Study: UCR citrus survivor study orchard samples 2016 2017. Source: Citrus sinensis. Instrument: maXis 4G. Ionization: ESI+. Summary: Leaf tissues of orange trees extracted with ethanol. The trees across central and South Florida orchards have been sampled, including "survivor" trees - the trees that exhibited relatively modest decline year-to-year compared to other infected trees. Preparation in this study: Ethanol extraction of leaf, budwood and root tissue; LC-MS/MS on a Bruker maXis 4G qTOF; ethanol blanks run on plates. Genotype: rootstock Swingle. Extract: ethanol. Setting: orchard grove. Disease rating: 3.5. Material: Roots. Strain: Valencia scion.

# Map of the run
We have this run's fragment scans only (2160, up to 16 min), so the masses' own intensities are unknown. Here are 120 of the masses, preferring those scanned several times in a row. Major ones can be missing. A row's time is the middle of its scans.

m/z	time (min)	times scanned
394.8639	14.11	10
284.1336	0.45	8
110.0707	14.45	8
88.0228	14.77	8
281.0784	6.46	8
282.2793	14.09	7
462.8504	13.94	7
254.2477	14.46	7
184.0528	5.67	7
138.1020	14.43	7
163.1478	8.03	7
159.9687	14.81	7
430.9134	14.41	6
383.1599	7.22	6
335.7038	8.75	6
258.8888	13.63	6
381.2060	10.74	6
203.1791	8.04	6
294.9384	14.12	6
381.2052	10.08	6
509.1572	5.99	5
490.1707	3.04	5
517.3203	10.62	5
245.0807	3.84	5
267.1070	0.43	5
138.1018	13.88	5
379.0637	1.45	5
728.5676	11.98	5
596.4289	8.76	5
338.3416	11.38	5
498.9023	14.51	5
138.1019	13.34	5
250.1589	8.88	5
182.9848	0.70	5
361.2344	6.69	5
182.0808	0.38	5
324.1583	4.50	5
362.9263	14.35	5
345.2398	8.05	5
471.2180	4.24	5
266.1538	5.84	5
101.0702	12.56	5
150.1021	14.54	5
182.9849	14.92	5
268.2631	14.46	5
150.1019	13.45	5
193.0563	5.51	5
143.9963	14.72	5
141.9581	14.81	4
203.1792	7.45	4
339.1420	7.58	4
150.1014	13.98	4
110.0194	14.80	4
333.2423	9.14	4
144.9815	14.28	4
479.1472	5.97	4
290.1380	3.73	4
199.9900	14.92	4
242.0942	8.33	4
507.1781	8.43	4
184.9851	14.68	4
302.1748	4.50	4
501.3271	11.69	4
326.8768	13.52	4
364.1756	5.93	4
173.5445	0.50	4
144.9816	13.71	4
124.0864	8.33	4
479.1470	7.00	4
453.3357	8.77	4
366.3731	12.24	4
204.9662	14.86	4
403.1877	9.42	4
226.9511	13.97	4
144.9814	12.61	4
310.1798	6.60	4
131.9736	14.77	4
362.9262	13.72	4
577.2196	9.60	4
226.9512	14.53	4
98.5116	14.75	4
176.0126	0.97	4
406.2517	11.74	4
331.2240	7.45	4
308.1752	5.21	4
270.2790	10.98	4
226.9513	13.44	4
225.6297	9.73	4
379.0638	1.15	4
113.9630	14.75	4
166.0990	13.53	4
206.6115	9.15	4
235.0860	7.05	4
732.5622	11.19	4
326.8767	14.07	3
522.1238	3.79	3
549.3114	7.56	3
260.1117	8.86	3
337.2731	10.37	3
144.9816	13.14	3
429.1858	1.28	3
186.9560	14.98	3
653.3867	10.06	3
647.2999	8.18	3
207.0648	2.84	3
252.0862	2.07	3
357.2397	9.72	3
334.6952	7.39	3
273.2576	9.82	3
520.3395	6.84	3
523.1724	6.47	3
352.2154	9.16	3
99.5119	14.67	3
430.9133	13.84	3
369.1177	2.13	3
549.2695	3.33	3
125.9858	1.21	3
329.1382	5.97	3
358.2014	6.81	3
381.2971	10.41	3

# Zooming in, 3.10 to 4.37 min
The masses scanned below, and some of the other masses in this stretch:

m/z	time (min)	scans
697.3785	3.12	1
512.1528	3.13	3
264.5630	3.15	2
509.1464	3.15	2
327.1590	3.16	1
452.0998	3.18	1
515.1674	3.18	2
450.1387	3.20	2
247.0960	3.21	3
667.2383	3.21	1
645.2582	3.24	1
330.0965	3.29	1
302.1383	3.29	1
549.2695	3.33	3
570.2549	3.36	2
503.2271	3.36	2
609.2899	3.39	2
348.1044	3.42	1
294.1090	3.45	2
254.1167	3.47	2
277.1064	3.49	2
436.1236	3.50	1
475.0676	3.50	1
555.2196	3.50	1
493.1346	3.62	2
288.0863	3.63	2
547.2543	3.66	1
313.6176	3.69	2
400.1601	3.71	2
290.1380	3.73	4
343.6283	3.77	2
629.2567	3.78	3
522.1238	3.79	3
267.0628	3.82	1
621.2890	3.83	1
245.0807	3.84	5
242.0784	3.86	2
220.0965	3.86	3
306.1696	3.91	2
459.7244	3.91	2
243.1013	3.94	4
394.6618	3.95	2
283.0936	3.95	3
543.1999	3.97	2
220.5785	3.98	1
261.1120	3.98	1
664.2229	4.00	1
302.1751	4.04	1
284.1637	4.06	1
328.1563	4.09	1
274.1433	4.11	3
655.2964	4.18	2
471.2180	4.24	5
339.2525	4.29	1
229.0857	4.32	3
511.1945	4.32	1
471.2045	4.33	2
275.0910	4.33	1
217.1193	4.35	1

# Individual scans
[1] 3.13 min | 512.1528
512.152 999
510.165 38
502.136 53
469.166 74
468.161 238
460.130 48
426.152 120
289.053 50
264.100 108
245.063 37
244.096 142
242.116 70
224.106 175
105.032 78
Likely formula C24H27NO10 ([M+Na]+, ion C24H27NNaO10+). (p = 0.77).
Fragment ions: m/z 244.096 C14H14NO3+; m/z 245.063 C8H14NaO7+; m/z 426.152 C21H25NNaO7+ loss of C3H2O3; m/z 468.161 C23H27NNaO8+ loss of CO2; m/z 512.152 C24H27NNaO10+ precursor

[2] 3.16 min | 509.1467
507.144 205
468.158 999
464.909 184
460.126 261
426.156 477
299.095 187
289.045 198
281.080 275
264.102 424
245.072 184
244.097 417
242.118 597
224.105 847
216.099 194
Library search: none. Formula: undetermined.

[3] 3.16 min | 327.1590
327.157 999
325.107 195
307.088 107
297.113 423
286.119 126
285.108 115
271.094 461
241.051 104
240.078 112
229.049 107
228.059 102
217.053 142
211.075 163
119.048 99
Composition C20H23O4+; not identified further.

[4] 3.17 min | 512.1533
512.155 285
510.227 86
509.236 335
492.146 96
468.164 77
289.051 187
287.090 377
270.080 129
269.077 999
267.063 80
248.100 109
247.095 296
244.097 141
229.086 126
Likely formula C24H27NO10 ([M+Na]+, ion C24H27NNaO10+). A better scan would help confirm this. (p = 0.72).
Fragment ions: m/z 229.086 C14H13O3+; m/z 244.097 C14H14NO3+; m/z 269.077 C14H14NaO4+; m/z 289.051 C9H14NaO9+; m/z 468.164 C23H27NNaO8+ loss of CO2; m/z 512.155 C24H27NNaO10+ precursor

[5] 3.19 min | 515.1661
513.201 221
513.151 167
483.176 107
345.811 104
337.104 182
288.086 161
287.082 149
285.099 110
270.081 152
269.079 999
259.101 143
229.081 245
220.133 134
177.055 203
Tentative composition C28H28NaO8+. A better scan would help confirm this. (p = 0.88).
Fragment ions: m/z 177.055 C10H9O3+; m/z 229.081 C12H14NaO3+; m/z 285.099 C13H17O7+

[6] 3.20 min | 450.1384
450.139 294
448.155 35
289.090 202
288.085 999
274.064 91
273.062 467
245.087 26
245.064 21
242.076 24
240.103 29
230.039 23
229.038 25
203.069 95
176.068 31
Likely formula C21H23NO10 ([M+H]+, ion C21H24NO10+). (p = 0.91).
Fragment ions: m/z 203.069 C12H11O3+; m/z 273.062 C11H13O8+; m/z 288.085 C15H14NO5+; m/z 450.139 C21H24NO10+ precursor

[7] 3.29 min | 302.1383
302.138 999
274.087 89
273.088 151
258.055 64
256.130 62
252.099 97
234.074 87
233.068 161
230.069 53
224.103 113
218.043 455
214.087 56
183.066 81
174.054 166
Tentative composition C17H20NO4+. (p = 0.82).
Structure candidates for C17H19NO4 [M+H]+, most likely first: 37% Montanine, COC1C=C2C3CN(Cc4cc5c(cc43)OCO5)C2CC1O; 5% COC1CC2C(=CC1O)C1CN2Cc2cc3c(cc21)OCO3; 58% other
Fragment ions: m/z 174.054 C10H8NO2+; m/z 183.066 C9H11O4+; m/z 214.087 C13H12NO2+ loss of C4H8O2; m/z 218.043 C11H8NO4+ loss of C6H12; m/z 234.074 C12H12NO4+ loss of C5H8; m/z 252.099 C16H14NO2+; m/z 302.138 C17H20NO4+ precursor

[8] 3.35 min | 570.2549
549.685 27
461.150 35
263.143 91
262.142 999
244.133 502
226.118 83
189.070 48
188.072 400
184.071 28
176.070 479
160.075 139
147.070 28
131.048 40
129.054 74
Likely formula C27H39NO12 ([M+H]+, ion C27H40NO12+). (p = 0.94).
Fragment ions: m/z 129.054 C6H9O3+; m/z 160.075 C10H10NO+; m/z 176.070 C10H10NO2+; m/z 188.072 C11H10NO2+; m/z 189.070 C15H9+; m/z 244.133 C15H18NO2+; m/z 262.142 C15H20NO3+; m/z 263.143 C19H19O+

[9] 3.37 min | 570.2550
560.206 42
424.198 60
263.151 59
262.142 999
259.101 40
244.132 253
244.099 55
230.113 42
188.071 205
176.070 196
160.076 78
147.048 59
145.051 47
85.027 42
Likely formula C27H39NO12 ([M+H]+, ion C27H40NO12+). (p = 0.91).
Fragment ions: m/z 85.027 C4H5O2+; m/z 160.076 C10H10NO+; m/z 176.070 C10H10NO2+; m/z 188.071 C11H10NO2+; m/z 244.132 C15H18NO2+; m/z 262.142 C15H20NO3+; m/z 424.198 C21H30NO8+

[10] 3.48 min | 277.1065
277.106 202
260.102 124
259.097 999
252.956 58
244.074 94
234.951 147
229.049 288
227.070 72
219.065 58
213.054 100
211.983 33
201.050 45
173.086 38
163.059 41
Likely formula C15H16O5 ([M+H]+, ion C15H17O5+). (p = 0.95). Likely class: Coumarins and derivatives.
Fragment ions: m/z 163.059 C6H11O5+; m/z 213.054 C13H9O3+; m/z 219.065 C12H11O4+ loss of C3H6O; m/z 227.070 C14H11O3+; m/z 229.049 C13H9O4+; m/z 259.097 C15H15O4+ loss of H2O; m/z 277.106 C15H17O5+ precursor

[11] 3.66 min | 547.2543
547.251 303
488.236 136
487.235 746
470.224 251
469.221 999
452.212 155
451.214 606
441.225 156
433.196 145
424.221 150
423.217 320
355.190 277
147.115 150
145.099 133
Composition C29H39O10+; not identified further. (p = 0.99).
Fragment ions: m/z 355.190 C22H27O4+; m/z 423.217 C26H31O5+; m/z 441.225 C26H33O6+; m/z 451.214 C27H31O6+; m/z 469.221 C27H33O7+ loss of C2H6O3; m/z 487.235 C27H35O8+ loss of C2H4O2; m/z 547.251 C29H39O10+ precursor

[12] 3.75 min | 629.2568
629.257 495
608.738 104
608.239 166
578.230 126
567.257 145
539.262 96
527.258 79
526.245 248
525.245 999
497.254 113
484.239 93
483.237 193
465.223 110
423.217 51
Likely formula C31H42O12 ([M+Na]+, ion C31H42NaO12+). (p = 0.91).
Fragment ions: m/z 527.258 C28H40NaO8+; m/z 567.257 C30H40NaO9+ loss of CH2O3; m/z 629.257 C31H42NaO12+ precursor

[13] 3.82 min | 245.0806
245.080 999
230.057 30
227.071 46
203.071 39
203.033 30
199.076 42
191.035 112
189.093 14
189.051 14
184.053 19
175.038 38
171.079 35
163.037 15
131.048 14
Composition C14H13O4+; not identified further. (p = 1.00).
Fragment ions: m/z 131.048 C9H7O+; m/z 163.037 C9H7O3+ loss of C5H6O; m/z 171.079 C12H11O+ loss of C2H2O3; m/z 175.038 C10H7O3+ loss of C4H6O; m/z 191.035 C10H7O4+ loss of C4H6; m/z 199.076 C13H11O2+ loss of CH2O2; m/z 203.033 C11H7O4+ loss of C3H6; m/z 203.071 C12H11O3+ loss of C2H2O; m/z 227.071 C14H11O3+ loss of H2O; m/z 245.080 C14H13O4+ precursor

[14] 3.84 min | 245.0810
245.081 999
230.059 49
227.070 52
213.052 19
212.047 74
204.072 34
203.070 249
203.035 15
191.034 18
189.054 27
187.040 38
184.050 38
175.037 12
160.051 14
Composition C14H13O4+; not identified further. (p = 1.00).
Fragment ions: m/z 175.037 C10H7O3+ loss of C4H6O; m/z 187.040 C11H7O3+ loss of C3H6O; m/z 189.054 C11H9O3+ loss of C3H4O; m/z 191.034 C10H7O4+ loss of C4H6; m/z 203.035 C11H7O4+ loss of C3H6; m/z 203.070 C12H11O3+ loss of C2H2O; m/z 227.070 C14H11O3+ loss of H2O; m/z 245.081 C14H13O4+ precursor

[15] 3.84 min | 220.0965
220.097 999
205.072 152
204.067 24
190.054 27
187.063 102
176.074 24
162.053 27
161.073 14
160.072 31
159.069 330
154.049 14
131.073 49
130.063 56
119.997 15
Composition C12H14NO3+; not identified further. (p = 1.00).
Fragment ions: m/z 154.049 C7H8NO3+ loss of C5H6; m/z 204.067 C11H10NO3+ loss of CH4; m/z 220.097 C12H14NO3+ precursor

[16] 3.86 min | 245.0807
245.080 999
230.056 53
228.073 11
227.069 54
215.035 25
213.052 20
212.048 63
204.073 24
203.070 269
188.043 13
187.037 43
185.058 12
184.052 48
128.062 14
Composition C14H13O4+; not identified further. (p = 1.00).
Fragment ions: m/z 185.058 C12H9O2+ loss of C2H4O2; m/z 187.037 C11H7O3+ loss of C3H6O; m/z 203.070 C12H11O3+ loss of C2H2O; m/z 215.035 C12H7O4+ loss of C2H6; m/z 227.069 C14H11O3+ loss of H2O; m/z 245.080 C14H13O4+ precursor

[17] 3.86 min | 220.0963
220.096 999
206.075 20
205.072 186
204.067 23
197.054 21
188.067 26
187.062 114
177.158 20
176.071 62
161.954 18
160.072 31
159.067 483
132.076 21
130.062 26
Composition C12H14NO3+; not identified further. (p = 1.00).
Fragment ions: m/z 176.071 C10H10NO2+ loss of C2H4O; m/z 220.096 C12H14NO3+ precursor

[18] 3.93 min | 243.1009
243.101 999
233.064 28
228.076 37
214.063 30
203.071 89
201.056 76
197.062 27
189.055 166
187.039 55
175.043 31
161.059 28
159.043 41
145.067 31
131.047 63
Composition C15H15O3+; not identified further. (p = 0.99).
Fragment ions: m/z 159.043 C10H7O2+ loss of C5H8O; m/z 161.059 C10H9O2+ loss of C5H6O; m/z 187.039 C11H7O3+ loss of C4H8; m/z 189.055 C11H9O3+ loss of C4H6; m/z 201.056 C12H9O3+ loss of C3H6; m/z 203.071 C12H11O3+ loss of C3H4; m/z 243.101 C15H15O3+ precursor

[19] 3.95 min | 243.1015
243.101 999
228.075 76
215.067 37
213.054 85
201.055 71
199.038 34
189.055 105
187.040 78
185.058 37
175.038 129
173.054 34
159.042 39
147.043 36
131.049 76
Composition C15H15O3+; not identified further. (p = 1.00).
Fragment ions: m/z 131.049 C9H7O+; m/z 147.043 C9H7O2+ loss of C6H8O; m/z 159.042 C10H7O2+ loss of C5H8O; m/z 175.038 C10H7O3+ loss of C5H8; m/z 187.040 C11H7O3+ loss of C4H8; m/z 189.055 C11H9O3+ loss of C4H6; m/z 199.038 C12H7O3+ loss of C3H8; m/z 201.055 C12H9O3+ loss of C3H6; m/z 213.054 C13H9O3+ loss of C2H6; m/z 243.101 C15H15O3+ precursor

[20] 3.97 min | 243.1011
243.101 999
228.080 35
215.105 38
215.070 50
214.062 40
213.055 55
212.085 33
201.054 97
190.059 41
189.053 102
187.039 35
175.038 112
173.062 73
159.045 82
Composition C15H15O3+; not identified further. (p = 1.00).
Fragment ions: m/z 159.045 C10H7O2+ loss of C5H8O; m/z 175.038 C10H7O3+ loss of C5H8; m/z 187.039 C11H7O3+ loss of C4H8; m/z 189.053 C11H9O3+ loss of C4H6; m/z 201.054 C12H9O3+ loss of C3H6; m/z 213.055 C13H9O3+ loss of C2H6; m/z 215.070 C13H11O3+ loss of C2H4; m/z 215.105 C14H15O2+ loss of CO; m/z 243.101 C15H15O3+ precursor

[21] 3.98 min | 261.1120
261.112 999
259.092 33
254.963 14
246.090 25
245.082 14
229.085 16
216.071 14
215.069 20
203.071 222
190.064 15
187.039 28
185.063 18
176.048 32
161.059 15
Composition C15H17O4+; not identified further. (p = 0.94).
Fragment ions: m/z 161.059 C10H9O2+; m/z 187.039 C11H7O3+ loss of C4H10O; m/z 203.071 C12H11O3+ loss of C3H6O; m/z 215.069 C13H11O3+ loss of C2H6O; m/z 229.085 C14H13O3+ loss of CH4O; m/z 245.082 C14H13O4+ loss of CH4; m/z 261.112 C15H17O4+ precursor

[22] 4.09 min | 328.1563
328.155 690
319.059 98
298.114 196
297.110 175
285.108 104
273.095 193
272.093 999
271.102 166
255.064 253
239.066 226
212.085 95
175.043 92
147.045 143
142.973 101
Tentative composition C19H22NO4+. A better scan would help confirm this. (p = 0.81).
Fragment ions: m/z 147.045 C9H7O2+; m/z 255.064 C15H11O4+ loss of C4H11N; m/z 272.093 C15H14NO4+ loss of C4H8; m/z 297.110 C18H17O4+ loss of CH5N; m/z 328.155 C19H22NO4+ precursor

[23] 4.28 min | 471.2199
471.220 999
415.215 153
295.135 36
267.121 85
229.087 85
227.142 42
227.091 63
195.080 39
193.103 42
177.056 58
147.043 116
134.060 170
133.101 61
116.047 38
Composition C21H36NaO10+; not identified further. A better scan would help confirm this.

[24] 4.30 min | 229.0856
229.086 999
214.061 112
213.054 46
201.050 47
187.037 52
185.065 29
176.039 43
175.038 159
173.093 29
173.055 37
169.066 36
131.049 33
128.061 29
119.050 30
Composition C14H13O3+; not identified further. (p = 0.99). Likely class: Coumarins and derivatives.
Structure candidates for C14H12O3 [M+H]+, most likely first: 10% angenomalin, C=C(C)C1Cc2c(ccc3ccc(=O)oc23)O1; 8% Seselin, CC1(C)C=Cc2c(ccc3ccc(=O)oc23)O1; 5% 2-prop-1-en-2-yl-2,3-dihydrofuro[2,3-g]chromen-6-one, C=C(C)C1Cc2cc3oc(=O)ccc3cc2O1; 77% other
Fragment ions: m/z 119.050 C8H7O+; m/z 131.049 C9H7O+ loss of C5H6O2; m/z 169.066 C12H9O+ loss of C2H4O2; m/z 175.038 C10H7O3+ loss of C4H6; m/z 187.037 C11H7O3+ loss of C3H6; m/z 213.054 C13H9O3+ loss of CH4; m/z 229.086 C14H13O3+ precursor

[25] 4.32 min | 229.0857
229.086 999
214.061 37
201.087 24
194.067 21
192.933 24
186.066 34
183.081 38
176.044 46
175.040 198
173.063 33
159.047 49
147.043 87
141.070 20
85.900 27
Composition C14H13O3+; not identified further. (p = 1.00).
Structure candidates, most likely first: 13% 2-prop-1-en-2-yl-2,3-dihydrofuro[2,3-g]chromen-6-one, C=C(C)C1Cc2cc3oc(=O)ccc3cc2O1 as [M+H]+; 11% Marmesin, CC(C)(O)C1Cc2cc3ccc(=O)oc3cc2O1 as [M+H-H2O]+; 10% angenomalin, C=C(C)C1Cc2c(ccc3ccc(=O)oc23)O1 as [M+H]+; 66% other
Fragment ions: m/z 141.070 C11H9+ loss of C3H4O3; m/z 147.043 C9H7O2+ loss of C5H6O; m/z 175.040 C10H7O3+ loss of C4H6; m/z 183.081 C13H11O+ loss of CH2O2; m/z 229.086 C14H13O3+ precursor

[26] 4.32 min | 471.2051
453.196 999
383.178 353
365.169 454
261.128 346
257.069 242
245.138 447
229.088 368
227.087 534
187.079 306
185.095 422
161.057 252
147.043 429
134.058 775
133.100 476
Tentative composition C26H31O8+. A better scan would help confirm this. (p = 0.84).
Fragment ions: m/z 133.100 C10H13+; m/z 147.043 C9H7O2+; m/z 185.095 C13H13O+; m/z 227.087 C18H11+; m/z 229.088 C14H13O3+; m/z 245.138 C12H21O5+; m/z 261.128 C19H17O+

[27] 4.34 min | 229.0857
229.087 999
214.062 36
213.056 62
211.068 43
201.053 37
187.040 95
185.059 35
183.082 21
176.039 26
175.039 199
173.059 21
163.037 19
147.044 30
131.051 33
Composition C14H13O3+; not identified further. (p = 1.00).
Fragment ions: m/z 147.044 C9H7O2+ loss of C5H6O; m/z 173.059 C11H9O2+ loss of C3H4O; m/z 175.039 C10H7O3+ loss of C4H6; m/z 185.059 C12H9O2+ loss of C2H4O; m/z 187.040 C11H7O3+ loss of C3H6; m/z 201.053 C12H9O3+ loss of C2H4; m/z 229.087 C14H13O3+ precursor

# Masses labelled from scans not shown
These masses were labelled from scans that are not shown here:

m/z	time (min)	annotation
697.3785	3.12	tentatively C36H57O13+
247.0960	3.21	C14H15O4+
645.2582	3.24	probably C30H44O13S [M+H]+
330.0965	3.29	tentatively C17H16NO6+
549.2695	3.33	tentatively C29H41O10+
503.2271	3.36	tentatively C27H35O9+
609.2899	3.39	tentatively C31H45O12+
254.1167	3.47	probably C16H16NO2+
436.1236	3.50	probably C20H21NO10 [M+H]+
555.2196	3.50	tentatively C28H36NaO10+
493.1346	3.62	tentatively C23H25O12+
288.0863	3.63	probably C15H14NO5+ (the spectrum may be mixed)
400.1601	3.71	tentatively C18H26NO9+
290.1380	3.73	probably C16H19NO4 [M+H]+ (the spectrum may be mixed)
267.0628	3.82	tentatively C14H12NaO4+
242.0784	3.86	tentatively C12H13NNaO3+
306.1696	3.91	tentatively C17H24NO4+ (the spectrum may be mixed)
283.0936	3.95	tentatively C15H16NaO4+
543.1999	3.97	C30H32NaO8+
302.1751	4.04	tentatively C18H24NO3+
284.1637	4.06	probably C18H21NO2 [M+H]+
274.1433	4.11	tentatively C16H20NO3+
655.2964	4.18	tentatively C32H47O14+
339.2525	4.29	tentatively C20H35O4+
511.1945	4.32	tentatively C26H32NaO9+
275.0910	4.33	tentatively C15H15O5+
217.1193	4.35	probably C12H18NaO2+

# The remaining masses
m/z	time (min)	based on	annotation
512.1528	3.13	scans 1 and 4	probably C24H27NO10 [M+Na]+
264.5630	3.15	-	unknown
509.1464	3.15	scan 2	unknown
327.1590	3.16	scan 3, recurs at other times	probably C20H23O4+ (perhaps background, or a peak's tail)
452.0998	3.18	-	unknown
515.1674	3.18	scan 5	tentatively C28H28NaO8+
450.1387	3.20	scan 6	probably C21H23NO10 [M+H]+
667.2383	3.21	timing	probably [M+Na]+ of the molecule that gives 645.2582 (C30H44O13S)
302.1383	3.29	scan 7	tentatively C17H20NO4+
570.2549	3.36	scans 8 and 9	probably C27H39NO12 [M+H]+
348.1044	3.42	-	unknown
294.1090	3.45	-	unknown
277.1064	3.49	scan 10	probably C15H16O5 [M+H]+
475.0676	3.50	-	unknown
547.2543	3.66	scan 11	C29H39O10+
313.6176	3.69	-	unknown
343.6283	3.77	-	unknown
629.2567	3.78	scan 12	probably C31H42O12 [M+Na]+
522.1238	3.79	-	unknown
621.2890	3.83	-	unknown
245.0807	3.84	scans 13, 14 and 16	C14H13O4+
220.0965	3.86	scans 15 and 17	C12H14NO3+
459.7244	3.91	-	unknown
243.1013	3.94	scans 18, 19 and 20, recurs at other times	C15H15O3+ (perhaps background, or a peak's tail)
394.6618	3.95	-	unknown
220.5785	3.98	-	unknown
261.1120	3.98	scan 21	C15H17O4+
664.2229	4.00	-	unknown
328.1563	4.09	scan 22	tentatively C19H22NO4+
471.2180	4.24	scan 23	probably C21H36NaO10+
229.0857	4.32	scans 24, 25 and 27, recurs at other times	C14H13O3+ (perhaps background, or a peak's tail)
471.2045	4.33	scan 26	tentatively C26H31O8+

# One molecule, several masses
- At 3.24 min, 2 masses probably come from one molecule, C30H44O13S: 645.2582 [M+H]+ and 667.2383 [M+Na]+.